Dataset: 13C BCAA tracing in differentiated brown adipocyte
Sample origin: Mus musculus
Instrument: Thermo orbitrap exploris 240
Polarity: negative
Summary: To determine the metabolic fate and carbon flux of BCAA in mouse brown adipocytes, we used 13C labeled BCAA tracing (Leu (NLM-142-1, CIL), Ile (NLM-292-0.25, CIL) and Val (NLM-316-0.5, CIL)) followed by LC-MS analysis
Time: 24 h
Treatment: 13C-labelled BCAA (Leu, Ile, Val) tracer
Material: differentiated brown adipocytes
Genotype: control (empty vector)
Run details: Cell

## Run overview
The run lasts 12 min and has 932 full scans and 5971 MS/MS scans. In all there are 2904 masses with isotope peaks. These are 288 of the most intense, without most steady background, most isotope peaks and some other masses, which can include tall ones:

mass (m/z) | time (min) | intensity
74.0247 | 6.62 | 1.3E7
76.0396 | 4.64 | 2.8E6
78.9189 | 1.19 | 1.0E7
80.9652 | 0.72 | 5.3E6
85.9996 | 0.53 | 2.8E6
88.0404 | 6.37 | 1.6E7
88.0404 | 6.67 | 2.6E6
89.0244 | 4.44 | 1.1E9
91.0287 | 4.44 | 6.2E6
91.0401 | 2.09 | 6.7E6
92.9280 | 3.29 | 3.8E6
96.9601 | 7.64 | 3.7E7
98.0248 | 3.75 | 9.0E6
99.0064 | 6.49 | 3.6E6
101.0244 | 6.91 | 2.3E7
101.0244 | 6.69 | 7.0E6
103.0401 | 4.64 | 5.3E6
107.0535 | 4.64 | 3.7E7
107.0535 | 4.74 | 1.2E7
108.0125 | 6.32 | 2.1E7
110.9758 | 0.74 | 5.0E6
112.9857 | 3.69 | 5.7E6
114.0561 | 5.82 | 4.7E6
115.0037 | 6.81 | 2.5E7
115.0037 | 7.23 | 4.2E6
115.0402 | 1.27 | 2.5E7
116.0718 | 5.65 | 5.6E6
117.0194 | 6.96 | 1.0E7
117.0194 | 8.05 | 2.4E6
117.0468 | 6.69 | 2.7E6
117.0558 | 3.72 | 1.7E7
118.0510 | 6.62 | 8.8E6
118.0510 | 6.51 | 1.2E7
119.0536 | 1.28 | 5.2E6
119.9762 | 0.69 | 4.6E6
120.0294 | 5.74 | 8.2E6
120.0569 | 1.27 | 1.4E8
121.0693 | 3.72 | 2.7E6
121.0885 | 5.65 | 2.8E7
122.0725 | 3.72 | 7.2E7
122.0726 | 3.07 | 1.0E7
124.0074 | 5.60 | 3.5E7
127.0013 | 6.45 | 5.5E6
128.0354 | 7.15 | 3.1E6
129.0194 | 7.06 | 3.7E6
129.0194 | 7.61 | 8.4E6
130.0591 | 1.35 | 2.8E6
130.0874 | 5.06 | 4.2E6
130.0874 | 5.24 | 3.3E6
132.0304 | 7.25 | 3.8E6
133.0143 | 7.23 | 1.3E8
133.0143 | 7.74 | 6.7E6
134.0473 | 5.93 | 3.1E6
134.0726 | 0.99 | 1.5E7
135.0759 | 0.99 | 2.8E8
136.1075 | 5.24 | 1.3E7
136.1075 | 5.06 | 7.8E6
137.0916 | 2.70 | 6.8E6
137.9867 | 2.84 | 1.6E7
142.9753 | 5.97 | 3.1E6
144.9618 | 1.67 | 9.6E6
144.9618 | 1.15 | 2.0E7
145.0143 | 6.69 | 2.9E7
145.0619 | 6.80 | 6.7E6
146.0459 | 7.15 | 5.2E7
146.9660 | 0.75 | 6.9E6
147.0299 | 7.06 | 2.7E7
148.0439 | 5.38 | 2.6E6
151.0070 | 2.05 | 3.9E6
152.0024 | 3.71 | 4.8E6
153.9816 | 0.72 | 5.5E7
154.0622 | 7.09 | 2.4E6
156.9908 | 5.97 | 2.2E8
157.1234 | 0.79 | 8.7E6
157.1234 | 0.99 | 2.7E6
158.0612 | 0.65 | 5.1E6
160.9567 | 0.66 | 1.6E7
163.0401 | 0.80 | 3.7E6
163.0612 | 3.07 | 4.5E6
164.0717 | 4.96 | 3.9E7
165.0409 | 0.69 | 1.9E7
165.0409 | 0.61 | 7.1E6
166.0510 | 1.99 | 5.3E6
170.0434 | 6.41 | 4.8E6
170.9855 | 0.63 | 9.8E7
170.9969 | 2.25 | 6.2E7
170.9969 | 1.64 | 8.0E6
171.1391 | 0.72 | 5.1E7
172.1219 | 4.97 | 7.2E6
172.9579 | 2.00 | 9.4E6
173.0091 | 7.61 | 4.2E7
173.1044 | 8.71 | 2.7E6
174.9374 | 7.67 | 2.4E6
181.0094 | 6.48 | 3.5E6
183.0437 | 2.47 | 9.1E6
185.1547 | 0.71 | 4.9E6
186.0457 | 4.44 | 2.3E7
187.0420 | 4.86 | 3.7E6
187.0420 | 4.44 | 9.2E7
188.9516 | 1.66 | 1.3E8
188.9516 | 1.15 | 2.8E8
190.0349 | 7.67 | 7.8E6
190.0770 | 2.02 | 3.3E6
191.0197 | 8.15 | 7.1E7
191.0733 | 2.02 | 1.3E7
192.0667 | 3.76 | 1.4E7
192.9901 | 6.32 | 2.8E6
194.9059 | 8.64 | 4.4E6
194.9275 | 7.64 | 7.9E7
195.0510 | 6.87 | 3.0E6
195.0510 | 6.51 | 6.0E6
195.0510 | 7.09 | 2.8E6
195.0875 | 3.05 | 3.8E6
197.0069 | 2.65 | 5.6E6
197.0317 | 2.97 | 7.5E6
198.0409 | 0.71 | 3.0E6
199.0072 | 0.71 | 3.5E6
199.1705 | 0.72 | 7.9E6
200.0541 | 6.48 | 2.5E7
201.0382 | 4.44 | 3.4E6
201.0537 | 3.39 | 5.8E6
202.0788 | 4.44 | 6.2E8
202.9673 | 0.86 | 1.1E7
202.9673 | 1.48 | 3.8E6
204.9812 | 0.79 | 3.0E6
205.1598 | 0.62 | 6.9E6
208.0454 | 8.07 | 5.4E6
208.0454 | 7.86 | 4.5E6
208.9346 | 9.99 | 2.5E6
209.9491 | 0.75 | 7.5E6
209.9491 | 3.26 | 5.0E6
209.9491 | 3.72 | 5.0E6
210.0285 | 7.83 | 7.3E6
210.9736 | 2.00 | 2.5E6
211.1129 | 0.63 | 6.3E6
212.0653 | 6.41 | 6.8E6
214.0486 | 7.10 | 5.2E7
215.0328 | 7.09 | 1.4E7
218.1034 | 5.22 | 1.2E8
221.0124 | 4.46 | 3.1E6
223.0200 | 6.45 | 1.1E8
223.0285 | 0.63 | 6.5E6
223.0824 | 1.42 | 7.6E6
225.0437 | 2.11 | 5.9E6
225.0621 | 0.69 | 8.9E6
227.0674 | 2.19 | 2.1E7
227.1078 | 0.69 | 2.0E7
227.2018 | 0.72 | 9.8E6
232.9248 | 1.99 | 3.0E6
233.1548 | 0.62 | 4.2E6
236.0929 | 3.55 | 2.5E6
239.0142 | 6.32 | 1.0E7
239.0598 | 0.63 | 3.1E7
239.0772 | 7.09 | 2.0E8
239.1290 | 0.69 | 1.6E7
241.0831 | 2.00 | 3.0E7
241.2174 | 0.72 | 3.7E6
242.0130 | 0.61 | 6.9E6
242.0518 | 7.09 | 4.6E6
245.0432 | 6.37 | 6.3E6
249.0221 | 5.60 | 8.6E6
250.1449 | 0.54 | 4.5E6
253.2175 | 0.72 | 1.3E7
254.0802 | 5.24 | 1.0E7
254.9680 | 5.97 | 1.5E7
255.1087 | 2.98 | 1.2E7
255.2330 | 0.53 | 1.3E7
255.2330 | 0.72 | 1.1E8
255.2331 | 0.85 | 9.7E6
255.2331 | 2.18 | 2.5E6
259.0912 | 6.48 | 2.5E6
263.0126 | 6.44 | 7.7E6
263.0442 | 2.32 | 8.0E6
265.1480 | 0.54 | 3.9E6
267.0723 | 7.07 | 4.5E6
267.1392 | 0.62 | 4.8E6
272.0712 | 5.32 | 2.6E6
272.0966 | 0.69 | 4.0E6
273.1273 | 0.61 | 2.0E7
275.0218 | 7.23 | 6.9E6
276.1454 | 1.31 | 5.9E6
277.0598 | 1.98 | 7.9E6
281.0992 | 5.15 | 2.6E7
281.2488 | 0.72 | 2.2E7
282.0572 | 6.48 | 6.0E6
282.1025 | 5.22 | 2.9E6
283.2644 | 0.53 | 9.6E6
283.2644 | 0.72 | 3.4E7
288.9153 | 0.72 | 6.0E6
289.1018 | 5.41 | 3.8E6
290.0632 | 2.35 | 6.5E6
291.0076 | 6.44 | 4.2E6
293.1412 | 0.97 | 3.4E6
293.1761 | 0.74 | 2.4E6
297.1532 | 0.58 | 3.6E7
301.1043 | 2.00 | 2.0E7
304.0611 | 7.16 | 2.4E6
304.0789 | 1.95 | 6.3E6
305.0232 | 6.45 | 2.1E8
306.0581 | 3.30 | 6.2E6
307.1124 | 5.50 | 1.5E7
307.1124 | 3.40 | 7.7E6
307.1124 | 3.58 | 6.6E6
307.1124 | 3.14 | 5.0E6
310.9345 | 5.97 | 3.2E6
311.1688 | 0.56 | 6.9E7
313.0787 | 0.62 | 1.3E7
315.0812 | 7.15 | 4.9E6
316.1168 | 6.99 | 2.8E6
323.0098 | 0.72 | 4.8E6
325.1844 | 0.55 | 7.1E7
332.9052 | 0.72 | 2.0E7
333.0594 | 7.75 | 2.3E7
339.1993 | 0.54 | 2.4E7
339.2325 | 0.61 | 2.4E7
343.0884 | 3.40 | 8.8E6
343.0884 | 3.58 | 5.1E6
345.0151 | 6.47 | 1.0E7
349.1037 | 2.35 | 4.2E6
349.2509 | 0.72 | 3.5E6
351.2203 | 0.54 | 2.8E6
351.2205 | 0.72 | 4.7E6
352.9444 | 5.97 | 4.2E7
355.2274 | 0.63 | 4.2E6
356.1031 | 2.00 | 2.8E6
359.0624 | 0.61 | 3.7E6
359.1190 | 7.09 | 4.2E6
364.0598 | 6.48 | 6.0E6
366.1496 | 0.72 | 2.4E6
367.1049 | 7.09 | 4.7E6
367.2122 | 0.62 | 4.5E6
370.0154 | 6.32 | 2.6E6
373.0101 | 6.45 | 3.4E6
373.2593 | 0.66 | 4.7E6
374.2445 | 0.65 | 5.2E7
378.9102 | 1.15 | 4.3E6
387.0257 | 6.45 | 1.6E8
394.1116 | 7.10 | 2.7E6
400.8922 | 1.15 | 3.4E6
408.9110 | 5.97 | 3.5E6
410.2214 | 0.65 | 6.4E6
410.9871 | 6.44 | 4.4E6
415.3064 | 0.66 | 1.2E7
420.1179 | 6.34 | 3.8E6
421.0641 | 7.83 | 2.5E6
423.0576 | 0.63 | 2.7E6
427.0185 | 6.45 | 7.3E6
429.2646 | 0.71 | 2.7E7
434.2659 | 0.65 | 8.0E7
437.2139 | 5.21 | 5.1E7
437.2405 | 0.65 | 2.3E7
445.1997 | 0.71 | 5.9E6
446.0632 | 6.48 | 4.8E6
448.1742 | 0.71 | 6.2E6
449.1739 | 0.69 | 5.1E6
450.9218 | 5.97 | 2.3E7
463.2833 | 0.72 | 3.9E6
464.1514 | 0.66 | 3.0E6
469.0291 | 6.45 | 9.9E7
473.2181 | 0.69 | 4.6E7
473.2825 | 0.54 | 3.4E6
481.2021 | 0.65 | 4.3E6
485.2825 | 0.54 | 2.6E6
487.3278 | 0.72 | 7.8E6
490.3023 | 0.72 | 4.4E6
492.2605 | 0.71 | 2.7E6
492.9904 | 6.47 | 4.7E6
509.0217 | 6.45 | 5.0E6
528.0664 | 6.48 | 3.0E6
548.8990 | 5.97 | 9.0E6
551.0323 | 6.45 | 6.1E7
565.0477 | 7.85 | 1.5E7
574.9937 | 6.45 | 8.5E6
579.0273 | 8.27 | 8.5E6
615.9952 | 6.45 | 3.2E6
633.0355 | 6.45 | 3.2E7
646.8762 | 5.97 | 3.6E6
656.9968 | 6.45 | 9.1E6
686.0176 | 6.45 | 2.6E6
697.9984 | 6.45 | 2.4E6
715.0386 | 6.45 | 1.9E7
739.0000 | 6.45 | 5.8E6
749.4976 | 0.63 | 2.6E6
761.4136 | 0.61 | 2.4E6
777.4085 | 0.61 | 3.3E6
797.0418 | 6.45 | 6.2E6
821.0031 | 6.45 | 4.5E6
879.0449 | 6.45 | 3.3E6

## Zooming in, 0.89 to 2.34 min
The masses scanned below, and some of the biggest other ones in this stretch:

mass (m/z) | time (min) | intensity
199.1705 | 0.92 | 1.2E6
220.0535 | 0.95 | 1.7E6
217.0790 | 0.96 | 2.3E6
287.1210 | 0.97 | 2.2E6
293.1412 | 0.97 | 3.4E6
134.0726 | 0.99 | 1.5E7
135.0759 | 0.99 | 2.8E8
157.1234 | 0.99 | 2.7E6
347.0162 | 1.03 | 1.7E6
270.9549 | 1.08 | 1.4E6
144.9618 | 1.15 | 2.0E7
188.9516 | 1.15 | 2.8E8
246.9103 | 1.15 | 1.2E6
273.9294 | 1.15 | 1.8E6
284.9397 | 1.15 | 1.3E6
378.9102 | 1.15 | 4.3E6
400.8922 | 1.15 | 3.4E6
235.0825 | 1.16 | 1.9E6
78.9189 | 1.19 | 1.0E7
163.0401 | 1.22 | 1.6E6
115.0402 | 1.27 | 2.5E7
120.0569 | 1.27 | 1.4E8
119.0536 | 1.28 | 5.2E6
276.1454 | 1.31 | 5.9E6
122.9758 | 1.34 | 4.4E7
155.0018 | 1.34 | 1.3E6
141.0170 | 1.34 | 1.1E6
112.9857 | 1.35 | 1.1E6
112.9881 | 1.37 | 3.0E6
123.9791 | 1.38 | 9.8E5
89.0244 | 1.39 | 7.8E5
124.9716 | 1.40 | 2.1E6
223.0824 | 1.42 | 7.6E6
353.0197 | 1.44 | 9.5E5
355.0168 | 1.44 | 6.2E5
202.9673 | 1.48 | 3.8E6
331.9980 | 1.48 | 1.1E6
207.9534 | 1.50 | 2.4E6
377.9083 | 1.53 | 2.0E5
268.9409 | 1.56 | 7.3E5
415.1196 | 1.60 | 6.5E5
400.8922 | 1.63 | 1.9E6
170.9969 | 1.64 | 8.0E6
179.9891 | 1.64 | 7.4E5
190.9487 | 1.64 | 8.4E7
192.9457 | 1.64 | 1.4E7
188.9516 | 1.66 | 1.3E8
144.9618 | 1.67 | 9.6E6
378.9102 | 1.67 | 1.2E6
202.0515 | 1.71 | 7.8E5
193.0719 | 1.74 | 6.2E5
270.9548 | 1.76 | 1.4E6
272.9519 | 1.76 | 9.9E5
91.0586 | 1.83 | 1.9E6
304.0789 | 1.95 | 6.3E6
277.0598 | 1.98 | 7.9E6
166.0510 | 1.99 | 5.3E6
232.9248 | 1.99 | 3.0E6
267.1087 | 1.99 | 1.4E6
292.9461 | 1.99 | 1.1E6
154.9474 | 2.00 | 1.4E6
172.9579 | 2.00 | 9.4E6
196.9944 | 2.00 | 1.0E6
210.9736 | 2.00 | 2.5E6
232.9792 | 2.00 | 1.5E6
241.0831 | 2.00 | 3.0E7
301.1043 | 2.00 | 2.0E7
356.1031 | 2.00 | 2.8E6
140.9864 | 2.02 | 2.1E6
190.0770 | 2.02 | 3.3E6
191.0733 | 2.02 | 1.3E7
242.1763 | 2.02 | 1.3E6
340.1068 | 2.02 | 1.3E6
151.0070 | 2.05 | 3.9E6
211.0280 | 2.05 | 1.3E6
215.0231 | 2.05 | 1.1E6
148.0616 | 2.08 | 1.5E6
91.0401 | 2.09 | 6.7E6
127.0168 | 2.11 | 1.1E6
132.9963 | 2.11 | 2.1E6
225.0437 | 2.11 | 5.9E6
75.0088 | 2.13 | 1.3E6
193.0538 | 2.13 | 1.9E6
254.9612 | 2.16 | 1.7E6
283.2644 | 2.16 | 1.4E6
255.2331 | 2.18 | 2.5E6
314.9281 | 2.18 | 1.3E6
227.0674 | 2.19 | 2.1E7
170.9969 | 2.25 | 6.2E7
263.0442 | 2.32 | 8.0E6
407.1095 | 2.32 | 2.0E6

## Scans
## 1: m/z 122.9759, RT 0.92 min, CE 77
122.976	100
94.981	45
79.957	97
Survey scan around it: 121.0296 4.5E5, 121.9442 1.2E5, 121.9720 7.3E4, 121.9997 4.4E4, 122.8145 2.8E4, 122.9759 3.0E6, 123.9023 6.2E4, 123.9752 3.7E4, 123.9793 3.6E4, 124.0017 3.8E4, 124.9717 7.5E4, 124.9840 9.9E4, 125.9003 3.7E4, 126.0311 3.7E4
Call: Likely formula C2H4O4S ([M-H]-, ion C2H3O4S-). (p = 1.00). Class: Organic sulfonic acids and derivatives.
Structure candidates for C2H4O4S [M-H]-, most likely first:
  48% Sulfoacetaldehyde, O=CCS(=O)(=O)O
  4% oxirane-2-sulfonic acid, O=S(=O)(O)C1CO1
  48% not listed
Peaks:
  122.976 C2H3O4S- (precursor)
  94.981 CH3O3S- (loss of CO)

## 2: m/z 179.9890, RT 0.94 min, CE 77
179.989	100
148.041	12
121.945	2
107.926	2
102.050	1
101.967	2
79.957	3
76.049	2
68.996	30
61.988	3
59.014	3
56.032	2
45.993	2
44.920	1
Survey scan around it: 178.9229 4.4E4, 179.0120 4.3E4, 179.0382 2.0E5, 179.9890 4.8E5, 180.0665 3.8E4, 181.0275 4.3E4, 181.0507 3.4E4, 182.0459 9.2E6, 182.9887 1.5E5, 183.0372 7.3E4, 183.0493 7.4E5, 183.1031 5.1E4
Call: Ion formula probably C3F6NO-. A better scan would help confirm this. (p = 0.77).
Peaks:
  179.989 C3F6NO- (precursor)
  68.996 CF3- (loss of C2F3NO)

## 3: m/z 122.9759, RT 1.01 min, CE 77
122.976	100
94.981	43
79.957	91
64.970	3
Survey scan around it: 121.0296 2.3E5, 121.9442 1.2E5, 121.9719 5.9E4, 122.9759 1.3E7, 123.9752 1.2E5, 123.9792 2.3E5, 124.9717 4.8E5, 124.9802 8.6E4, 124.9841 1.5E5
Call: Likely formula C2H4O4S ([M-H]-, ion C2H3O4S-). (p = 1.00).
Structure candidates for C2H4O4S [M-H]-, most likely first:
  48% Sulfoacetaldehyde, O=CCS(=O)(=O)O
  4% oxirane-2-sulfonic acid, O=S(=O)(O)C1CO1
  48% not listed
Peaks:
  122.976 C2H3O4S- (precursor)
  94.981 CH3O3S- (loss of CO)

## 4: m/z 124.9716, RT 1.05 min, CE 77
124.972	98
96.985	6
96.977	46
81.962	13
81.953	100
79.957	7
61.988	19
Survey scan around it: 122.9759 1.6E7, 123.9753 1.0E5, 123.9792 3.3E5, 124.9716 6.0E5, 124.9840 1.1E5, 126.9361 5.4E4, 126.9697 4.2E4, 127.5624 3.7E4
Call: Reads as inorganic or metal-containing ion. (p = 0.80)

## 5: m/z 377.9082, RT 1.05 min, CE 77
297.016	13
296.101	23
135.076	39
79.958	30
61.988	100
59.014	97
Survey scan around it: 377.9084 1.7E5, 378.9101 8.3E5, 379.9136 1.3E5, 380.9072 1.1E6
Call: Reads as inorganic or metal-containing ion. A better scan would help confirm this. (p = 0.78)

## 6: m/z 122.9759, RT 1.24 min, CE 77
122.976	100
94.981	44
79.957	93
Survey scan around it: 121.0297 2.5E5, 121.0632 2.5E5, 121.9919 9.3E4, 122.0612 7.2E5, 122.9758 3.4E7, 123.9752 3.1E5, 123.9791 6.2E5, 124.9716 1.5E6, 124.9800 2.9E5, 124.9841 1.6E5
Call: Likely formula C2H4O4S ([M-H]-, ion C2H3O4S-). (p = 1.00).
Structure candidates for C2H4O4S [M-H]-, most likely first:
  48% Sulfoacetaldehyde, O=CCS(=O)(=O)O
  4% oxirane-2-sulfonic acid, O=S(=O)(O)C1CO1
  48% not listed
Peaks:
  122.976 C2H3O4S- (precursor)
  94.981 CH3O3S- (loss of CO)

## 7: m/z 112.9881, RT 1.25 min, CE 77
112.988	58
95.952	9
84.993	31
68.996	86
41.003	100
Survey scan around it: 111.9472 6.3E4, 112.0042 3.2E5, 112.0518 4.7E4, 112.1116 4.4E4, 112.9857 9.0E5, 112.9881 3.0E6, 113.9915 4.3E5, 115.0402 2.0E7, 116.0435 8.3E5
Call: Likely formula C4H2O4 ([M-H]-, ion C4HO4-). (p = 0.99).
Structure candidates for C4H2O4 [M-H]-, most likely first:
  12% 1,4-dioxine-2,3-dione, O=c1occoc1=O
  9% O=C1C=C(O)OC1=O (in silico)
  9% 4-hydroxyfuran-2,3-dione, O=C1OC=C(O)C1=O
  70% not listed
Peaks:
  112.988 C4HO4- (precursor)
  84.993 C3HO3- (loss of CO)
  41.003 C2HO- (loss of C2O3)

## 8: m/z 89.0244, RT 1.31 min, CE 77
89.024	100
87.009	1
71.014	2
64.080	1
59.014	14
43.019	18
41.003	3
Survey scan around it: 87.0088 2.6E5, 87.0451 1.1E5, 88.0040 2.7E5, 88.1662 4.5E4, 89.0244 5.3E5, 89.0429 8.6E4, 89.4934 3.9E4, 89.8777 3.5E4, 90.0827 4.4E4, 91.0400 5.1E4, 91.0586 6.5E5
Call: Ion formula C3H5O3-; adduct and structure open. (p = 1.00).
Peaks:
  89.024 C3H5O3- (precursor)
  71.014 C3H3O2- (loss of H2O)
  59.014 C2H3O2- (loss of CH2O)
  43.019 C2H3O- (loss of CH2O2)
  41.003 C2HO- (loss of CH4O2)

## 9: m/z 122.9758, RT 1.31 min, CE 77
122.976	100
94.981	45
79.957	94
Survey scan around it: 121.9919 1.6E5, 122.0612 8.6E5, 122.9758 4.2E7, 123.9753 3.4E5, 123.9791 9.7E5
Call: Likely formula C2H4O4S ([M-H]-, ion C2H3O4S-). (p = 1.00).
Structure candidates for C2H4O4S [M-H]-, most likely first:
  48% Sulfoacetaldehyde, O=CCS(=O)(=O)O
  4% oxirane-2-sulfonic acid, O=S(=O)(O)C1CO1
  48% not listed
Peaks:
  122.976 C2H3O4S- (precursor)
  94.981 CH3O3S- (loss of CO)

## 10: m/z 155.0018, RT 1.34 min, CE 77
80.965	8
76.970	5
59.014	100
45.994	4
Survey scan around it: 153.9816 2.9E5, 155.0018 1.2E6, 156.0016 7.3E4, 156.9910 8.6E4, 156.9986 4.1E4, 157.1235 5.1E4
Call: Ion formula probably C3H7O5S-. A better scan would help confirm this. (p = 0.75).
Peaks:
  80.965 HO3S- (loss of C3H6O2)
  76.970 CHO2S- (loss of C2H6O3)
  59.014 C2H3O2- (loss of CH4O3S)

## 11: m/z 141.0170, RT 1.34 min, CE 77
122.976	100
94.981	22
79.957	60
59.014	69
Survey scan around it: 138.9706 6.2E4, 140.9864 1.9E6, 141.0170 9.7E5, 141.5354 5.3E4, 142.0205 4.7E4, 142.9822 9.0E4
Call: Reads as inorganic or metal-containing ion. (p = 0.80) The spectrum may be mixed.

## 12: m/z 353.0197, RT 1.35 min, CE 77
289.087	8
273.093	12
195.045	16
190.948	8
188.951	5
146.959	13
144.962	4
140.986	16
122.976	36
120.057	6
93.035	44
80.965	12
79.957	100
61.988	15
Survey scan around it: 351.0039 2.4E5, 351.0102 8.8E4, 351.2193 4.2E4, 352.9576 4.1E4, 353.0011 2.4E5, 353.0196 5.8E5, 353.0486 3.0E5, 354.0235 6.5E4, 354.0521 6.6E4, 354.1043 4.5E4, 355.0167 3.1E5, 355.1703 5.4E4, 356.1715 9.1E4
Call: Small ions: 120.057 C6H6N3-, 93.035 C6H5O-. Commonly read as 93.035 (phenolate), though other structures fit. Candidate ion formulas, none certain: C12H9N4O7S- 0.38. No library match.

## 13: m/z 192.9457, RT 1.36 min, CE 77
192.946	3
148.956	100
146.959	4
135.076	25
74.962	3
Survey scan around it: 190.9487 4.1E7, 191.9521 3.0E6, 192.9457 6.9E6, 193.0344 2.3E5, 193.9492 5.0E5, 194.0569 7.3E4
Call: Reads as inorganic or metal-containing ion. (p = 0.80)

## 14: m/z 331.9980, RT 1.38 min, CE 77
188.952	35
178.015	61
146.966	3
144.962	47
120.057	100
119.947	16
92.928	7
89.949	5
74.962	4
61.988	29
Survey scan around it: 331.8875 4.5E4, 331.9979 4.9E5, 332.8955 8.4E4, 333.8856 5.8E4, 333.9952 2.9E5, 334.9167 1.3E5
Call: Reads as metal adduct ion. (p = 0.51)

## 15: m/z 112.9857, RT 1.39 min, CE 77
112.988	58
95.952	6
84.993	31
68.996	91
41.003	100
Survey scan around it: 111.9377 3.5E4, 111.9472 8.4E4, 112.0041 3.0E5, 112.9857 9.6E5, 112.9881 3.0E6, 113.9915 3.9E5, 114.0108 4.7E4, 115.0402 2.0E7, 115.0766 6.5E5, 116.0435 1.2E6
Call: Mass differences fit CO2 to 68.996. Small ions: 41.003 C2HO-. No confident formula. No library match.

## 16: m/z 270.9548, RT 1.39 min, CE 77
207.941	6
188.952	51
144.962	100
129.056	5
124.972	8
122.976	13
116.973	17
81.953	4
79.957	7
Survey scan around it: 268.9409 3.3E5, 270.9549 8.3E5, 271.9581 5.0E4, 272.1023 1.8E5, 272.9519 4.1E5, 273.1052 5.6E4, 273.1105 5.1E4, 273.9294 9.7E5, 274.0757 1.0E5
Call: Reads as inorganic or metal-containing ion. (p = 0.80)

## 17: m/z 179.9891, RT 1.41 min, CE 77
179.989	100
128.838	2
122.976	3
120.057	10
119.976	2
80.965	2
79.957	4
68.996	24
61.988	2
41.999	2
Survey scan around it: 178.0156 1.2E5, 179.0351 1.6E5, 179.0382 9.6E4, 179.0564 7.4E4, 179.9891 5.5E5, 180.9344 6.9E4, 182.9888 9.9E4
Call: Tentatively N-(1,1,1,3,3,3-hexafluoropropan-2-ylidene)hydroxylamine, ON=C(C(F)(F)F)C(F)(F)F (C3HF6NO, [M-H]-). A better scan would help confirm this. (p = 0.68).
Structure candidates for C3HF6NO [M-H]-, most likely first:
  68% N-(1,1,1,3,3,3-hexafluoropropan-2-ylidene)hydroxylamine, ON=C(C(F)(F)F)C(F)(F)F
  32% not listed
Peaks:
  179.989 C3F6NO- (precursor)
  68.996 CF3- (loss of C2F3NO)
  41.999 CNO- (loss of C2F6)

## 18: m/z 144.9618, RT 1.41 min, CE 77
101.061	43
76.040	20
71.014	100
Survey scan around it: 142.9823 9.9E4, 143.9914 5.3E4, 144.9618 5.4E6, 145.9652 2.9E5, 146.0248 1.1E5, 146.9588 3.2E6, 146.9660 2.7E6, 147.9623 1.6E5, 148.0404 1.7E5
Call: Ion formula C6H3Cl2-; adduct and structure open. Possibly formed in the source. Some main peaks are unassigned, so the spectrum may be mixed.

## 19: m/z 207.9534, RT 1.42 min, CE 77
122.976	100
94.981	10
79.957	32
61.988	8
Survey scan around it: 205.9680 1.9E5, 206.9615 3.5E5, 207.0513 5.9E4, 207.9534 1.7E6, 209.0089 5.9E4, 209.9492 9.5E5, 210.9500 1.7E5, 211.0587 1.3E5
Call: Reads as inorganic or metal-containing ion. (p = 0.80)

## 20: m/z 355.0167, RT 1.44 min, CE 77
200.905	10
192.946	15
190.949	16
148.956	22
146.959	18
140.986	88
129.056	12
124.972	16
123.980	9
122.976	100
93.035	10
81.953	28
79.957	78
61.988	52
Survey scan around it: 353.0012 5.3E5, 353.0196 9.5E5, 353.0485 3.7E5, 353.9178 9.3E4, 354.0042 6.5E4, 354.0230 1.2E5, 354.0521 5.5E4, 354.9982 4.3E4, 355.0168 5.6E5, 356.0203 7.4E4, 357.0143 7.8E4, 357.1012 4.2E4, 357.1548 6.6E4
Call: Reads as inorganic or metal-containing ion. (p = 0.65)

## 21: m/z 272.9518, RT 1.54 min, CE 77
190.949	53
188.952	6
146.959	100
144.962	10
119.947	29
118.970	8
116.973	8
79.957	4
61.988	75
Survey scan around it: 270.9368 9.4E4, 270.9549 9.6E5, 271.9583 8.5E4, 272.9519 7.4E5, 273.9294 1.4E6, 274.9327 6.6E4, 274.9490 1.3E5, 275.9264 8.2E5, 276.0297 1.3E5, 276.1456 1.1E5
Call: Reads as inorganic or metal-containing ion. (p = 0.80)

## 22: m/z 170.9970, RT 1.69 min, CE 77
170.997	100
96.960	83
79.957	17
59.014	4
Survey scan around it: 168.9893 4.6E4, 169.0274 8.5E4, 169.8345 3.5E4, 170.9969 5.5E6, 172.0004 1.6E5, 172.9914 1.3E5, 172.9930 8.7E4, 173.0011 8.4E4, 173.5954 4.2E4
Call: Ion formula C3H7O6S-; adduct and structure open. A better scan would help confirm this. (p = 0.98).
Peaks:
  170.997 C3H7O6S- (precursor)
  96.960 HO4S- (loss of C3H6O2)
  59.014 C2H3O2- (loss of CH4O4S)

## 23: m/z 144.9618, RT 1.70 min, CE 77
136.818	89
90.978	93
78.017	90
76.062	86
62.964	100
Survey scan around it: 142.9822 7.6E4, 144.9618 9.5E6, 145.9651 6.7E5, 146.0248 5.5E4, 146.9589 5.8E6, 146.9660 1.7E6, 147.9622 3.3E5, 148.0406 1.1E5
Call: Ion formula C6H3Cl2-; adduct and structure open. Possibly formed in the source. Some main peaks are unassigned, so the spectrum may be mixed.

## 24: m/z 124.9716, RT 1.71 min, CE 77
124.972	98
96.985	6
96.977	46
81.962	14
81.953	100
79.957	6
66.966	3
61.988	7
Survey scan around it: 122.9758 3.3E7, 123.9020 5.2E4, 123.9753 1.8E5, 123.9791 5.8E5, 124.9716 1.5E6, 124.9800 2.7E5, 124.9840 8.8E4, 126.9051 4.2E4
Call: Reads as inorganic or metal-containing ion. (p = 0.80)

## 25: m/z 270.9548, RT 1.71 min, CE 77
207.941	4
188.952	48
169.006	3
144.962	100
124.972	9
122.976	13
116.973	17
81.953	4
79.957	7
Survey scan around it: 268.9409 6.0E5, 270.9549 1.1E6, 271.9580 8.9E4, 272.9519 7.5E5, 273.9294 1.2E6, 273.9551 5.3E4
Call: Reads as inorganic or metal-containing ion. (p = 0.80)

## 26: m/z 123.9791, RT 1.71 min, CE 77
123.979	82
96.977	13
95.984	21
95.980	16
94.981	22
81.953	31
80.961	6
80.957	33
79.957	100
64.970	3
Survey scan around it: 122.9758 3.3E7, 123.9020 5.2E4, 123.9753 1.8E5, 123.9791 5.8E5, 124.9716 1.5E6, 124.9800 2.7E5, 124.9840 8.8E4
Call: Likely formula C2H4O4S ([M-H]-, ion C2H3O4S-). What was isolated is the M+1 isotope of that ion. (p = 0.93)

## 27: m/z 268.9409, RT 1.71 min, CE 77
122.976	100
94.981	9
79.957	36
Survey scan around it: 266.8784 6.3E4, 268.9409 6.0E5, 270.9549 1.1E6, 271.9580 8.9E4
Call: Reads as inorganic or metal-containing ion. (p = 0.80)

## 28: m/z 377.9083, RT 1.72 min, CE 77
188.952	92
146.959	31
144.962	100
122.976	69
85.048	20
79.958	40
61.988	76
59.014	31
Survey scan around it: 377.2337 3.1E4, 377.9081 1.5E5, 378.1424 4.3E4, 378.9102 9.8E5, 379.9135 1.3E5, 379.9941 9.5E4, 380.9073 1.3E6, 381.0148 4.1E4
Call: Reads as inorganic or metal-containing ion. (p = 0.80)

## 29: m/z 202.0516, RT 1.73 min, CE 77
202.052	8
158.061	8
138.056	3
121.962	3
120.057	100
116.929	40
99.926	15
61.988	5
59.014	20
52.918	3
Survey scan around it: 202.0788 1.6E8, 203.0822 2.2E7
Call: Small ions: 120.057 C6H6N3-. No confident formula. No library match. The spectrum may be mixed.

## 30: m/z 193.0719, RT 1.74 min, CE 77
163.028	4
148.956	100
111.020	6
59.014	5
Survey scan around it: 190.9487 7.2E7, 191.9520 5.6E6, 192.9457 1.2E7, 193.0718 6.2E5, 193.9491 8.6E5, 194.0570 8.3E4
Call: Ion formula C7H13O6-; adduct and structure open. A better scan would help confirm this. Some main peaks are unassigned, so the spectrum may be mixed. The spectrum may be mixed.

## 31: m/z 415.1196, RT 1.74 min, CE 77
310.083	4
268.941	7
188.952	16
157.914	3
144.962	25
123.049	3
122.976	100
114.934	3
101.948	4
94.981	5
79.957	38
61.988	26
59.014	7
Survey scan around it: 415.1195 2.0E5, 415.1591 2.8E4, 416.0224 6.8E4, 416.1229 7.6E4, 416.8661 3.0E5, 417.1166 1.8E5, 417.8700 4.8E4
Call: Small ions: 59.014 C2H3O2-. No confident formula. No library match.

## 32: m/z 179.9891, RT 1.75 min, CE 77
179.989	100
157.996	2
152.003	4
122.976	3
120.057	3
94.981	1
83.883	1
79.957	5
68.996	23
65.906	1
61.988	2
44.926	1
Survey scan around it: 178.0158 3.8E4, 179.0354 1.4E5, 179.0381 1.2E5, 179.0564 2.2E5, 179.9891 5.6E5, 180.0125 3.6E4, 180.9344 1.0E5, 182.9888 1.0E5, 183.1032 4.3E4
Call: Ion formula probably C3F6NO-. A better scan would help confirm this. (p = 0.77).
Peaks:
  179.989 C3F6NO- (precursor)
  68.996 CF3- (loss of C2F3NO)

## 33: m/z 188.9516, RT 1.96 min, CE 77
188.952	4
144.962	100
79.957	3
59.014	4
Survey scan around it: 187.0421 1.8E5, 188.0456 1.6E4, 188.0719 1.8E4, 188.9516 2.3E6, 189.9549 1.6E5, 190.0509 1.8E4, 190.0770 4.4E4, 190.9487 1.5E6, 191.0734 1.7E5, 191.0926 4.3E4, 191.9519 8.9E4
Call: Likely formula C7H4Cl2O2 ([M-H]-, ion C7H3Cl2O2-). (p = 0.97).
Structure candidates for C7H4Cl2O2 [M-H]-, most likely first:
  35% 2,4-Dichlorobenzoic acid, O=C(O)c1ccc(Cl)cc1Cl
  11% 2,6-dichlorobenzoic acid, O=C(O)c1c(Cl)cccc1Cl
  5% 2,5-dichlorobenzoic acid, O=C(O)c1cc(Cl)ccc1Cl
  4% 3,4-dichlorobenzoic acid, O=C(O)c1ccc(Cl)c(Cl)c1
  4% 2,3-dichlorobenzoic acid, O=C(O)c1cccc(Cl)c1Cl
  41% not listed
Peaks:
  188.952 C7H3Cl2O2- (precursor)
  144.962 C6H3Cl2- (loss of CO2)

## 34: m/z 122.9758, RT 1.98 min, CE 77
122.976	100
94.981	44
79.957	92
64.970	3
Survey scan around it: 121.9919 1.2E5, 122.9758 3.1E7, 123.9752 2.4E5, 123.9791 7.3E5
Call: Likely formula C2H4O4S ([M-H]-, ion C2H3O4S-). (p = 1.00).
Structure candidates for C2H4O4S [M-H]-, most likely first:
  48% Sulfoacetaldehyde, O=CCS(=O)(=O)O
  4% oxirane-2-sulfonic acid, O=S(=O)(O)C1CO1
  48% not listed
Peaks:
  122.976 C2H3O4S- (precursor)
  94.981 CH3O3S- (loss of CO)

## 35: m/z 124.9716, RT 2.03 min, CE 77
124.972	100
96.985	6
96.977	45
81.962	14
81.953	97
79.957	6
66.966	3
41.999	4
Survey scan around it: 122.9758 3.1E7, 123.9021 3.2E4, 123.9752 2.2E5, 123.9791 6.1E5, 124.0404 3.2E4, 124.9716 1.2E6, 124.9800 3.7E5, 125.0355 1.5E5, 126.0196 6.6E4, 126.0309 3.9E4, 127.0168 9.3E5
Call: Reads as inorganic or metal-containing ion. (p = 0.80)

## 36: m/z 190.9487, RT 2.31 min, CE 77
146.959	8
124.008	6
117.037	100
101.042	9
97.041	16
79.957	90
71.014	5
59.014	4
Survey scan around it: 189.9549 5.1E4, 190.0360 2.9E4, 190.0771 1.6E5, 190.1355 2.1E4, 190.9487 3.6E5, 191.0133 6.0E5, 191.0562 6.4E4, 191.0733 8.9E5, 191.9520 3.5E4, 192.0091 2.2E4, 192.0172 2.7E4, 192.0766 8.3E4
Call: Ion formula C7H3Cl2O2-; adduct and structure open. What was isolated is the M+2 isotope of that ion. The spectrum may be mixed.

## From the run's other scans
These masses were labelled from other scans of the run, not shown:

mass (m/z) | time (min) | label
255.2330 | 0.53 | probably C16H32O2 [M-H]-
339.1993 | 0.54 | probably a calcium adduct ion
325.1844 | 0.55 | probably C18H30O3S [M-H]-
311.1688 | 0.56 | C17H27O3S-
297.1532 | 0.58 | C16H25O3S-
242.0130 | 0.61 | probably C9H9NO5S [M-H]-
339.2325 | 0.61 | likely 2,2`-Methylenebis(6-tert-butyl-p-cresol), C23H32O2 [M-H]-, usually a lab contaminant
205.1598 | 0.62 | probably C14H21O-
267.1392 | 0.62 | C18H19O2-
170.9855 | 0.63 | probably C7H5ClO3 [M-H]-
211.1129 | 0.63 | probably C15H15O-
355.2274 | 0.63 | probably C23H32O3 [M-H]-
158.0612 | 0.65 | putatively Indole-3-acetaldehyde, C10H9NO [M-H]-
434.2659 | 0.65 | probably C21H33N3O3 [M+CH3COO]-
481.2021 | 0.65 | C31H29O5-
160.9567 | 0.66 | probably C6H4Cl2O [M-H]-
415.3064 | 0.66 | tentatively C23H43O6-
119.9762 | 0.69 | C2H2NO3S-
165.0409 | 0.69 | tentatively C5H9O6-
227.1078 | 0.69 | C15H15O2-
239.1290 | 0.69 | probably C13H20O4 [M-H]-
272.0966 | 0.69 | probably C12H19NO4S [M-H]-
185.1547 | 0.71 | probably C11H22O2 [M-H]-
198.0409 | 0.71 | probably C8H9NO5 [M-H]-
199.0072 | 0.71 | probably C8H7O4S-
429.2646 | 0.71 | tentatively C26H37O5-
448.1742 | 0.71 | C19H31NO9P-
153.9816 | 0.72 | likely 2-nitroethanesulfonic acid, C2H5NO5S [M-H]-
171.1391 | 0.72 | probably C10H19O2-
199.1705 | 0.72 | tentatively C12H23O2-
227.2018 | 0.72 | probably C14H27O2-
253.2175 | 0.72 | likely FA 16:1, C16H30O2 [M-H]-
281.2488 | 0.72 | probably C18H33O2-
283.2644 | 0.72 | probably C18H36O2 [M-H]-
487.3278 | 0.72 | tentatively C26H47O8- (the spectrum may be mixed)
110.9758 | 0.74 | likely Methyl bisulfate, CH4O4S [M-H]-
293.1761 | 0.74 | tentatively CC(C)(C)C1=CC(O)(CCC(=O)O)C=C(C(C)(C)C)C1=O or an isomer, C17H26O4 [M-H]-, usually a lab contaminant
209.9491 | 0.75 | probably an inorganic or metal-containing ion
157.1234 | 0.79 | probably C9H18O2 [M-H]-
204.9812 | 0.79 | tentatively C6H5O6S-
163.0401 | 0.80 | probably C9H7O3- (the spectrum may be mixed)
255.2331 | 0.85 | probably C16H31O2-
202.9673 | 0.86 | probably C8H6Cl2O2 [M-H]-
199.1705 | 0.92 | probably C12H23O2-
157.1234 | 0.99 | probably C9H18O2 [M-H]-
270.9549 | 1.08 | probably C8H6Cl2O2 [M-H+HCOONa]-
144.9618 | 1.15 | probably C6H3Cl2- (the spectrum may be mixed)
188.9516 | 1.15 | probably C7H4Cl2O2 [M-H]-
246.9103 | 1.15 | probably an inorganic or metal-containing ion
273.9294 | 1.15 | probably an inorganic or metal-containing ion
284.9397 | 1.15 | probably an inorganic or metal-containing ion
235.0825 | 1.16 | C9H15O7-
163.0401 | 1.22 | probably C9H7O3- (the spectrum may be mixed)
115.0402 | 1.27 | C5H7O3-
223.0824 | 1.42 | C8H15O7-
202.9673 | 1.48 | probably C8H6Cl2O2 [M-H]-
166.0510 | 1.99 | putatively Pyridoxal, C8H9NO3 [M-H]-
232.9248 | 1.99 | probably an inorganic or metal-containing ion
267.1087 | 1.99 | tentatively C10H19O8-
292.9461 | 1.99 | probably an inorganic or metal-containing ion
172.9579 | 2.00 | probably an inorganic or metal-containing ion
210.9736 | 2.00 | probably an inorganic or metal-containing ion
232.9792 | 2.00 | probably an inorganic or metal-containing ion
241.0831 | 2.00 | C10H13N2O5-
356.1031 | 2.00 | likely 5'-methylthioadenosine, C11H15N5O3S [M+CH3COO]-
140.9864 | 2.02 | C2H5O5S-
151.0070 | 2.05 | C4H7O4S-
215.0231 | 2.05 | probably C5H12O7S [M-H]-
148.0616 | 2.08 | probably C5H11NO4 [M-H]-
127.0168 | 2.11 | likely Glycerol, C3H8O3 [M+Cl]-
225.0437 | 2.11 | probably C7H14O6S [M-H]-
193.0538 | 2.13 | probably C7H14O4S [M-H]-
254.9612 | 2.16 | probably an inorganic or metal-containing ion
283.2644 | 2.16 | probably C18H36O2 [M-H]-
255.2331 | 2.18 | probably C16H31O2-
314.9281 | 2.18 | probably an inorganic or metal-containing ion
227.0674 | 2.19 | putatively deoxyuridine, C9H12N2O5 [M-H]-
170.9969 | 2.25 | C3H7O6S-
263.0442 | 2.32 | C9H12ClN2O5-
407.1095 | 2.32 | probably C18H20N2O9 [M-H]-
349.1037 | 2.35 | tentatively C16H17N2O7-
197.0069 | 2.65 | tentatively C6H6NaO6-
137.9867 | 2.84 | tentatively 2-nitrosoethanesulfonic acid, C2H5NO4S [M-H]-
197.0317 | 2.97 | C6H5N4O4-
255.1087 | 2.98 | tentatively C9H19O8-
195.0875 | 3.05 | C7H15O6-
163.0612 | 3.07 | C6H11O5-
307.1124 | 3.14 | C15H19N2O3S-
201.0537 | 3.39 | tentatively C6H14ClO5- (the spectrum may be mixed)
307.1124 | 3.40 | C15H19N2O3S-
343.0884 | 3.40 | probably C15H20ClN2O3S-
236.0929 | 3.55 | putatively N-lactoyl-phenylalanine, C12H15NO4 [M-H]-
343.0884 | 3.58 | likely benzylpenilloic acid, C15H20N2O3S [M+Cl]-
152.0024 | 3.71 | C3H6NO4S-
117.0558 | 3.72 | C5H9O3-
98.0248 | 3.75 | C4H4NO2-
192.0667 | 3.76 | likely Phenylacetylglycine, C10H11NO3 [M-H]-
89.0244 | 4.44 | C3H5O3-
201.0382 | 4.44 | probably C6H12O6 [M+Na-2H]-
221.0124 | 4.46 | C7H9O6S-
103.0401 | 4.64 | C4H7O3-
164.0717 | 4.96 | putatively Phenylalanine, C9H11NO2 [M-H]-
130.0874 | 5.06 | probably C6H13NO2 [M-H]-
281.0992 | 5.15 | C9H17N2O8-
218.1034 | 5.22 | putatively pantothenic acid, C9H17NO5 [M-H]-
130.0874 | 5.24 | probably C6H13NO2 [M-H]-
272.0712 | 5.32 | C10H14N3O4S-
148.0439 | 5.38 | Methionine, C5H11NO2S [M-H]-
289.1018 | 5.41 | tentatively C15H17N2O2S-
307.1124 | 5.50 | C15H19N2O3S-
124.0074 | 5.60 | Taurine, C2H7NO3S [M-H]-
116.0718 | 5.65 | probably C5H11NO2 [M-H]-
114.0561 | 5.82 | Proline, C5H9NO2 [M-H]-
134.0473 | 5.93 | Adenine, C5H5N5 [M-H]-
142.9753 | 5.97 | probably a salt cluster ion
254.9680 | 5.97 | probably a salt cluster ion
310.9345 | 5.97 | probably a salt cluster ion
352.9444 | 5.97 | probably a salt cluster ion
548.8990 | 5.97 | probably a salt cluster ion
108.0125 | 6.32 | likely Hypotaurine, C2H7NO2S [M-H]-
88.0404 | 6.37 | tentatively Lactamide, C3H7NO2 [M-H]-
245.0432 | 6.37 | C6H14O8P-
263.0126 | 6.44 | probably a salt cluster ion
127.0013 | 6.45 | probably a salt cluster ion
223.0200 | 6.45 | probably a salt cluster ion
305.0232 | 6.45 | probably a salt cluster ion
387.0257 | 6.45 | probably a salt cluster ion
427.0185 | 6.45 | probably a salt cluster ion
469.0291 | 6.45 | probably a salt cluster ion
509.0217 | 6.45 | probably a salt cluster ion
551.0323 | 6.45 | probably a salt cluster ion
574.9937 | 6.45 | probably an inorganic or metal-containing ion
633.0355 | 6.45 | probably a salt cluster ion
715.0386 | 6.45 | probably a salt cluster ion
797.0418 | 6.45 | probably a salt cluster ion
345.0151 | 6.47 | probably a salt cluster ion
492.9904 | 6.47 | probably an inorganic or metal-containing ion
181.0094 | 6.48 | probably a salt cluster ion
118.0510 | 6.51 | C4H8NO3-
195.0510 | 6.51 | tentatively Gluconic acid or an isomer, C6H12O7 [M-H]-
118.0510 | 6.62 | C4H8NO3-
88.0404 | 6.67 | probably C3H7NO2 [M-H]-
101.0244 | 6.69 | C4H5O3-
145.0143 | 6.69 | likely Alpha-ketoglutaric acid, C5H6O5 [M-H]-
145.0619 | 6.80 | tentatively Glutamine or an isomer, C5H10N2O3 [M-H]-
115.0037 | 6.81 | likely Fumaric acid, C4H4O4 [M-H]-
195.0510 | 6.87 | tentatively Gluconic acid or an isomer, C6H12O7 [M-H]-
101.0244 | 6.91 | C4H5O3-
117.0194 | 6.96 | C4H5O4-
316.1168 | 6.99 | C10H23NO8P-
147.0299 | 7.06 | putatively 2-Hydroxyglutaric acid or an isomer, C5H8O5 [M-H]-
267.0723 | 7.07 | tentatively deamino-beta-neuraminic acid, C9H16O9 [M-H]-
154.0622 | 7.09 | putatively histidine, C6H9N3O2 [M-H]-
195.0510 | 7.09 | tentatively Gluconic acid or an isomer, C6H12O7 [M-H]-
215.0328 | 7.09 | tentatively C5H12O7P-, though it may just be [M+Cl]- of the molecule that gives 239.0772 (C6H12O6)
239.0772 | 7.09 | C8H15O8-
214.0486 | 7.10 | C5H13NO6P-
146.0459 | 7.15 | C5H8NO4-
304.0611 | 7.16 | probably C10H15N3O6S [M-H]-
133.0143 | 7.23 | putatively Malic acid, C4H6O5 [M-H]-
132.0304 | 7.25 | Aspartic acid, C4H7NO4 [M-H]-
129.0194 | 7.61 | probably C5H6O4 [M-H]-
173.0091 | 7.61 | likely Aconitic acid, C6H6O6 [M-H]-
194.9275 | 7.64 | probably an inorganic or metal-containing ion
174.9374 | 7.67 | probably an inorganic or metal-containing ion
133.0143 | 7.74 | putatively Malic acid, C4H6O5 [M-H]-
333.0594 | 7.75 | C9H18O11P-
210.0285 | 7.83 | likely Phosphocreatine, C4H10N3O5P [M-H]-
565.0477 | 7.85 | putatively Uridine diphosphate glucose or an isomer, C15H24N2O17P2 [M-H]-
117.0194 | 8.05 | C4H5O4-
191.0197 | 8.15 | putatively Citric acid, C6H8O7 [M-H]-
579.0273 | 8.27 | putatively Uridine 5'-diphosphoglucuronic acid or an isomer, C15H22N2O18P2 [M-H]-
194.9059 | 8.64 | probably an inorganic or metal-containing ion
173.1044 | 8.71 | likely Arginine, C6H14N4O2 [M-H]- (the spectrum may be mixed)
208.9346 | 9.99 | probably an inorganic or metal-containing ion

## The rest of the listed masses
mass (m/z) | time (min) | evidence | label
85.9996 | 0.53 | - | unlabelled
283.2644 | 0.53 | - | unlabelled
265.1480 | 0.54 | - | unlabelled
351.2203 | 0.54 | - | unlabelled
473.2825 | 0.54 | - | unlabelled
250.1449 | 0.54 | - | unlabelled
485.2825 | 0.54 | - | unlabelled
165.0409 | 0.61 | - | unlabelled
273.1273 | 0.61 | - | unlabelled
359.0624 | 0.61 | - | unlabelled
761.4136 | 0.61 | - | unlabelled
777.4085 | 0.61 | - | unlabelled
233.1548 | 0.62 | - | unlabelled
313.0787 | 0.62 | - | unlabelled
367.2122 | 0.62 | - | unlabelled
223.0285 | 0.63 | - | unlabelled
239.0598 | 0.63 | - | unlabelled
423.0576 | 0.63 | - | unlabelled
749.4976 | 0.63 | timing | probably [2M-H]- of the molecule that gives 434.2659 (C21H33N3O3)
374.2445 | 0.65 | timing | probably [M-H]- of the molecule that gives 434.2659 (C21H33N3O3)
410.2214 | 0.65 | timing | probably [M+Cl]- of the molecule that gives 434.2659 (C21H33N3O3)
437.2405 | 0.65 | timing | probably [M+NO3]- of the molecule that gives 434.2659 (C21H33N3O3)
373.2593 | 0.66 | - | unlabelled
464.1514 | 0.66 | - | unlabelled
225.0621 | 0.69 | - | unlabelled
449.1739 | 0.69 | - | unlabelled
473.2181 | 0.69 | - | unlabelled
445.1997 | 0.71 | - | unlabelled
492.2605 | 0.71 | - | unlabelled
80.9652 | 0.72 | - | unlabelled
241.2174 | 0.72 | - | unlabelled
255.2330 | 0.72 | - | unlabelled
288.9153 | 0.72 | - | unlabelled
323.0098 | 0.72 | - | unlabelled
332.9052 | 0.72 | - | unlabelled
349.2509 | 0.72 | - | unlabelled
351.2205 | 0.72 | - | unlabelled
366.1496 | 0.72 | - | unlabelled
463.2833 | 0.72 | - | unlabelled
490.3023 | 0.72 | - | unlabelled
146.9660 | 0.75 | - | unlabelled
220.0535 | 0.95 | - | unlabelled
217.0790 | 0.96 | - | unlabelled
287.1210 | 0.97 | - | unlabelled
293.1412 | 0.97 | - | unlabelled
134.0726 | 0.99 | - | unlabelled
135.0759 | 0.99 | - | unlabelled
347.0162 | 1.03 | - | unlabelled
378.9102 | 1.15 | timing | probably [2M-H]- of the molecule that gives 188.9516 (C7H4Cl2O2)
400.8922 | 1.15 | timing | probably [2M+Na-2H]- of the molecule that gives 188.9516 (C7H4Cl2O2)
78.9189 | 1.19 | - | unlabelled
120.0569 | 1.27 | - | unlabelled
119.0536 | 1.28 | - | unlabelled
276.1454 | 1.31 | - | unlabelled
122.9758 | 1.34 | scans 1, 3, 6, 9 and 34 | probably C2H4O4S [M-H]-
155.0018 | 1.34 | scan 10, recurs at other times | tentatively C3H7O5S- (perhaps background, or a peak's tail)
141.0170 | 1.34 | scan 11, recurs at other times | probably an inorganic or metal-containing ion (perhaps background, or a peak's tail)
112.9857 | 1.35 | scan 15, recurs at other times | unlabelled (perhaps background, or a peak's tail)
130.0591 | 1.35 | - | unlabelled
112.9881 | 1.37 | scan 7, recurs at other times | probably C4H2O4 [M-H]- (perhaps background, or a peak's tail)
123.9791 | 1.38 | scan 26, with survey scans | probably an isotope peak of 122.9758
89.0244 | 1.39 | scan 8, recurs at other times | C3H5O3- (perhaps background, or a peak's tail)
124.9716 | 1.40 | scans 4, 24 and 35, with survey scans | probably an isotope peak of 122.9758
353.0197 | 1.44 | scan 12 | unlabelled
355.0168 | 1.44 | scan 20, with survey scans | probably an isotope peak of 353.0197
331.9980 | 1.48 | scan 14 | probably a metal adduct ion
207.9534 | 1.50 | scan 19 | probably an inorganic or metal-containing ion
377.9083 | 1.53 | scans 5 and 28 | probably an inorganic or metal-containing ion
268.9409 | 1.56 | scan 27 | probably an inorganic or metal-containing ion
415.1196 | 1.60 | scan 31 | unlabelled
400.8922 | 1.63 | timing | probably [2M+Na-2H]- of the molecule that gives 188.9516 (C7H4Cl2O2)
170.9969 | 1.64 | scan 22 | probably C3H7O6S-
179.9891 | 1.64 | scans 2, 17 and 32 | tentatively N-(1,1,1,3,3,3-hexafluoropropan-2-ylidene)hydroxylamine, C3HF6NO [M-H]-
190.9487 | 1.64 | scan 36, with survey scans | probably an isotope peak of 188.9516
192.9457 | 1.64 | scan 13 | probably an inorganic or metal-containing ion
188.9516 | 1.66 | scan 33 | probably C7H4Cl2O2 [M-H]-
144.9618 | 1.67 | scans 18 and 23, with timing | C6H3Cl2-, probably an in-source fragment of the molecule that gives 188.9516 (C7H4Cl2O2)
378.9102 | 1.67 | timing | probably [2M-H]- of the molecule that gives 188.9516 (C7H4Cl2O2)
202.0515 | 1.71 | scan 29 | unlabelled
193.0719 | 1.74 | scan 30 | probably C7H13O6- (the spectrum may be mixed)
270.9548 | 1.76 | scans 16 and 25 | probably an inorganic or metal-containing ion
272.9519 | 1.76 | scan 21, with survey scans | probably an isotope peak of 270.9548
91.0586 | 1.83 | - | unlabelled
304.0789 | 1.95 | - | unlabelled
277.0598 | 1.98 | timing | probably [M+Cl]- of the molecule that gives 241.0831 (C10H14N2O5)
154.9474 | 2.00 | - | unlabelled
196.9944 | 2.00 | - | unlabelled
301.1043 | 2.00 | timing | probably [M+CH3COO]- of the molecule that gives 241.0831 (C10H14N2O5)
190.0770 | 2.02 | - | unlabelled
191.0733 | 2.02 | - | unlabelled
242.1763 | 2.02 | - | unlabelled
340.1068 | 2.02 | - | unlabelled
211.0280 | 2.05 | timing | probably [M+CH3COO]- of the molecule that gives 151.0070 (C4H8O4S)
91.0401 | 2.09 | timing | probably [M-H]- of the molecule that gives 127.0168 (likely Glycerol)
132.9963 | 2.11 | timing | probably [M-H-H2O]- of the molecule that gives 151.0070 (C4H8O4S)
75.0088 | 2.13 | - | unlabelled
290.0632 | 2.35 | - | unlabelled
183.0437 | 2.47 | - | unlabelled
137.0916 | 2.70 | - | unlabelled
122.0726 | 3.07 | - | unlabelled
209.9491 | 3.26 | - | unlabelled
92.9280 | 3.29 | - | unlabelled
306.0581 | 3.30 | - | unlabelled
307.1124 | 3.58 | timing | probably [M-H]- of the molecule that gives 343.0884 (likely benzylpenilloic acid)
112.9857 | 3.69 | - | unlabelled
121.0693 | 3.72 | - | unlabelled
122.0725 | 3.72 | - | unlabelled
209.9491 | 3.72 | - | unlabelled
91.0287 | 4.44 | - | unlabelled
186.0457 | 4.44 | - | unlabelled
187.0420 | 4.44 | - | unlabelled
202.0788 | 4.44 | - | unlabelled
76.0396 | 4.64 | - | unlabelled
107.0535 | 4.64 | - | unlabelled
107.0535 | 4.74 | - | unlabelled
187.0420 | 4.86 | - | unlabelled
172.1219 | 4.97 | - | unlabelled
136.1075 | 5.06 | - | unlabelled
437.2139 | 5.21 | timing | probably [2M-H]- of the molecule that gives 218.1034 (putatively pantothenic acid)
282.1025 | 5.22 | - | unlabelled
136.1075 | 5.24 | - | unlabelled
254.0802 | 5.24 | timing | probably [M+Cl]- of the molecule that gives 218.1034 (putatively pantothenic acid)
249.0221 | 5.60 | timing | probably [2M-H]- of the molecule that gives 124.0074 (Taurine)
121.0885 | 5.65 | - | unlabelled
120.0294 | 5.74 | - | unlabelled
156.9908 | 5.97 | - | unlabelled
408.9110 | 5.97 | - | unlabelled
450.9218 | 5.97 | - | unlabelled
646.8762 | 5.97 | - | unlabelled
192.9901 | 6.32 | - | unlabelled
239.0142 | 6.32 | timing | probably [2M+Na-2H]- of the molecule that gives 108.0125 (likely Hypotaurine)
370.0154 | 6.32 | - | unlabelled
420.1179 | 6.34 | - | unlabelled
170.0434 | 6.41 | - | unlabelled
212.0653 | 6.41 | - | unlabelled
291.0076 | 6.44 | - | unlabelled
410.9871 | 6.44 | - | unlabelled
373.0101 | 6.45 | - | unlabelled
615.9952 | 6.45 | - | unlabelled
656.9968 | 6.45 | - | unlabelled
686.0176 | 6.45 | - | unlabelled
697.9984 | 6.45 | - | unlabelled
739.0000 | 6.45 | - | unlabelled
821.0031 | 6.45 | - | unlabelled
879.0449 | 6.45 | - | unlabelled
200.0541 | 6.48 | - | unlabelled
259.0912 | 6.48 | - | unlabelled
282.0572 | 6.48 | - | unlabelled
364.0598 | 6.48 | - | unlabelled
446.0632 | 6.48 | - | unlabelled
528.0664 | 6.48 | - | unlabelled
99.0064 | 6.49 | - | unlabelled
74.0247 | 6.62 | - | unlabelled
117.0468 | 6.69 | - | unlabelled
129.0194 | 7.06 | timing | probably [M-H-H2O]- of the molecule that gives 147.0299 (putatively 2-Hydroxyglutaric acid or an isomer)
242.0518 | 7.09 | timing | probably [M+NO3]- of the molecule that gives 239.0772 (C6H12O6)
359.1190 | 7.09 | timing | probably [2M-H]- of the molecule that gives 239.0772 (C6H12O6)
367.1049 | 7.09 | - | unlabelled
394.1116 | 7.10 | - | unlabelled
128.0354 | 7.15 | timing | probably [M-H-H2O]- of the molecule that gives 146.0459 (C5H9NO4)
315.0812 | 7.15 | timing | probably [2M+Na-2H]- of the molecule that gives 146.0459 (C5H9NO4)
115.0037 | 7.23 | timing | probably [M-H-H2O]- of the molecule that gives 133.0143 (putatively Malic acid)
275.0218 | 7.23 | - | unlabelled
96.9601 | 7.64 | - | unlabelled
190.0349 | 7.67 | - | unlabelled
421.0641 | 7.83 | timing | probably [2M-H]- of the molecule that gives 210.0285 (likely Phosphocreatine)
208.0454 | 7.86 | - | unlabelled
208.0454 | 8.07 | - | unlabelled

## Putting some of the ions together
- At 0.65 min, 5 masses probably come from one molecule, C21H33N3O3: 434.2659 [M+CH3COO]-, 374.2445 [M-H]-, 410.2214 [M+Cl]-, 437.2405 [M+NO3]- and 749.4976 [2M-H]-.
- At 1.15 min, 3 masses probably come from one molecule, C7H4Cl2O2: 188.9516 [M-H]-, 378.9102 [2M-H]- and 400.8922 [2M+Na-2H]-.
- At 1.66 min, 4 masses probably come from one molecule, C7H4Cl2O2: 188.9516 [M-H]-, 378.9102 [2M-H]-, 400.8922 [2M+Na-2H]- and 144.9618 fragment.
- At 2.00 min, 3 masses probably come from one molecule, C10H14N2O5: 241.0831 [M-H]-, 301.1043 [M+CH3COO]- and 277.0598 [M+Cl]-.
- At 2.05 min, 3 masses probably come from one molecule, C4H8O4S: 151.0070 [M-H]-, 211.0280 [M+CH3COO]- and 132.9963 [M-H-H2O]-.
- At 2.11 min, 2 masses probably come from one molecule, likely Glycerol (C3H8O3): 127.0168 [M+Cl]- and 91.0401 [M-H]-.
- At 3.58 min, 2 masses probably come from one molecule, likely benzylpenilloic acid (C15H20N2O3S): 343.0884 [M+Cl]- and 307.1124 [M-H]-.
- At 5.22 min, 3 masses probably come from one molecule, putatively pantothenic acid (C9H17NO5): 218.1034 [M-H]-, 254.0802 [M+Cl]- and 437.2139 [2M-H]-.
- At 5.60 min, 2 masses probably come from one molecule, Taurine (C2H7NO3S): 124.0074 [M-H]- and 249.0221 [2M-H]-.
- At 6.32 min, 2 masses probably come from one molecule, likely Hypotaurine (C2H7NO2S): 108.0125 [M-H]- and 239.0142 [2M+Na-2H]-.
- At 7.06 min, 2 masses probably come from one molecule, putatively 2-Hydroxyglutaric acid or an isomer (C5H8O5): 147.0299 [M-H]- and 129.0194 [M-H-H2O]-.
- At 7.09 min, 3 masses probably come from one molecule, C6H12O6: 239.0772 [M+CH3COO]-, 242.0518 [M+NO3]- and 359.1190 [2M-H]-.
- At 7.15 min, 3 masses probably come from one molecule, C5H9NO4: 146.0459 [M-H]-, 128.0354 [M-H-H2O]- and 315.0812 [2M+Na-2H]-.
- At 7.23 min, 2 masses probably come from one molecule, putatively Malic acid (C4H6O5): 133.0143 [M-H]- and 115.0037 [M-H-H2O]-.
- At 7.83 min, 2 masses probably come from one molecule, likely Phosphocreatine (C4H10N3O5P): 210.0285 [M-H]- and 421.0641 [2M-H]-.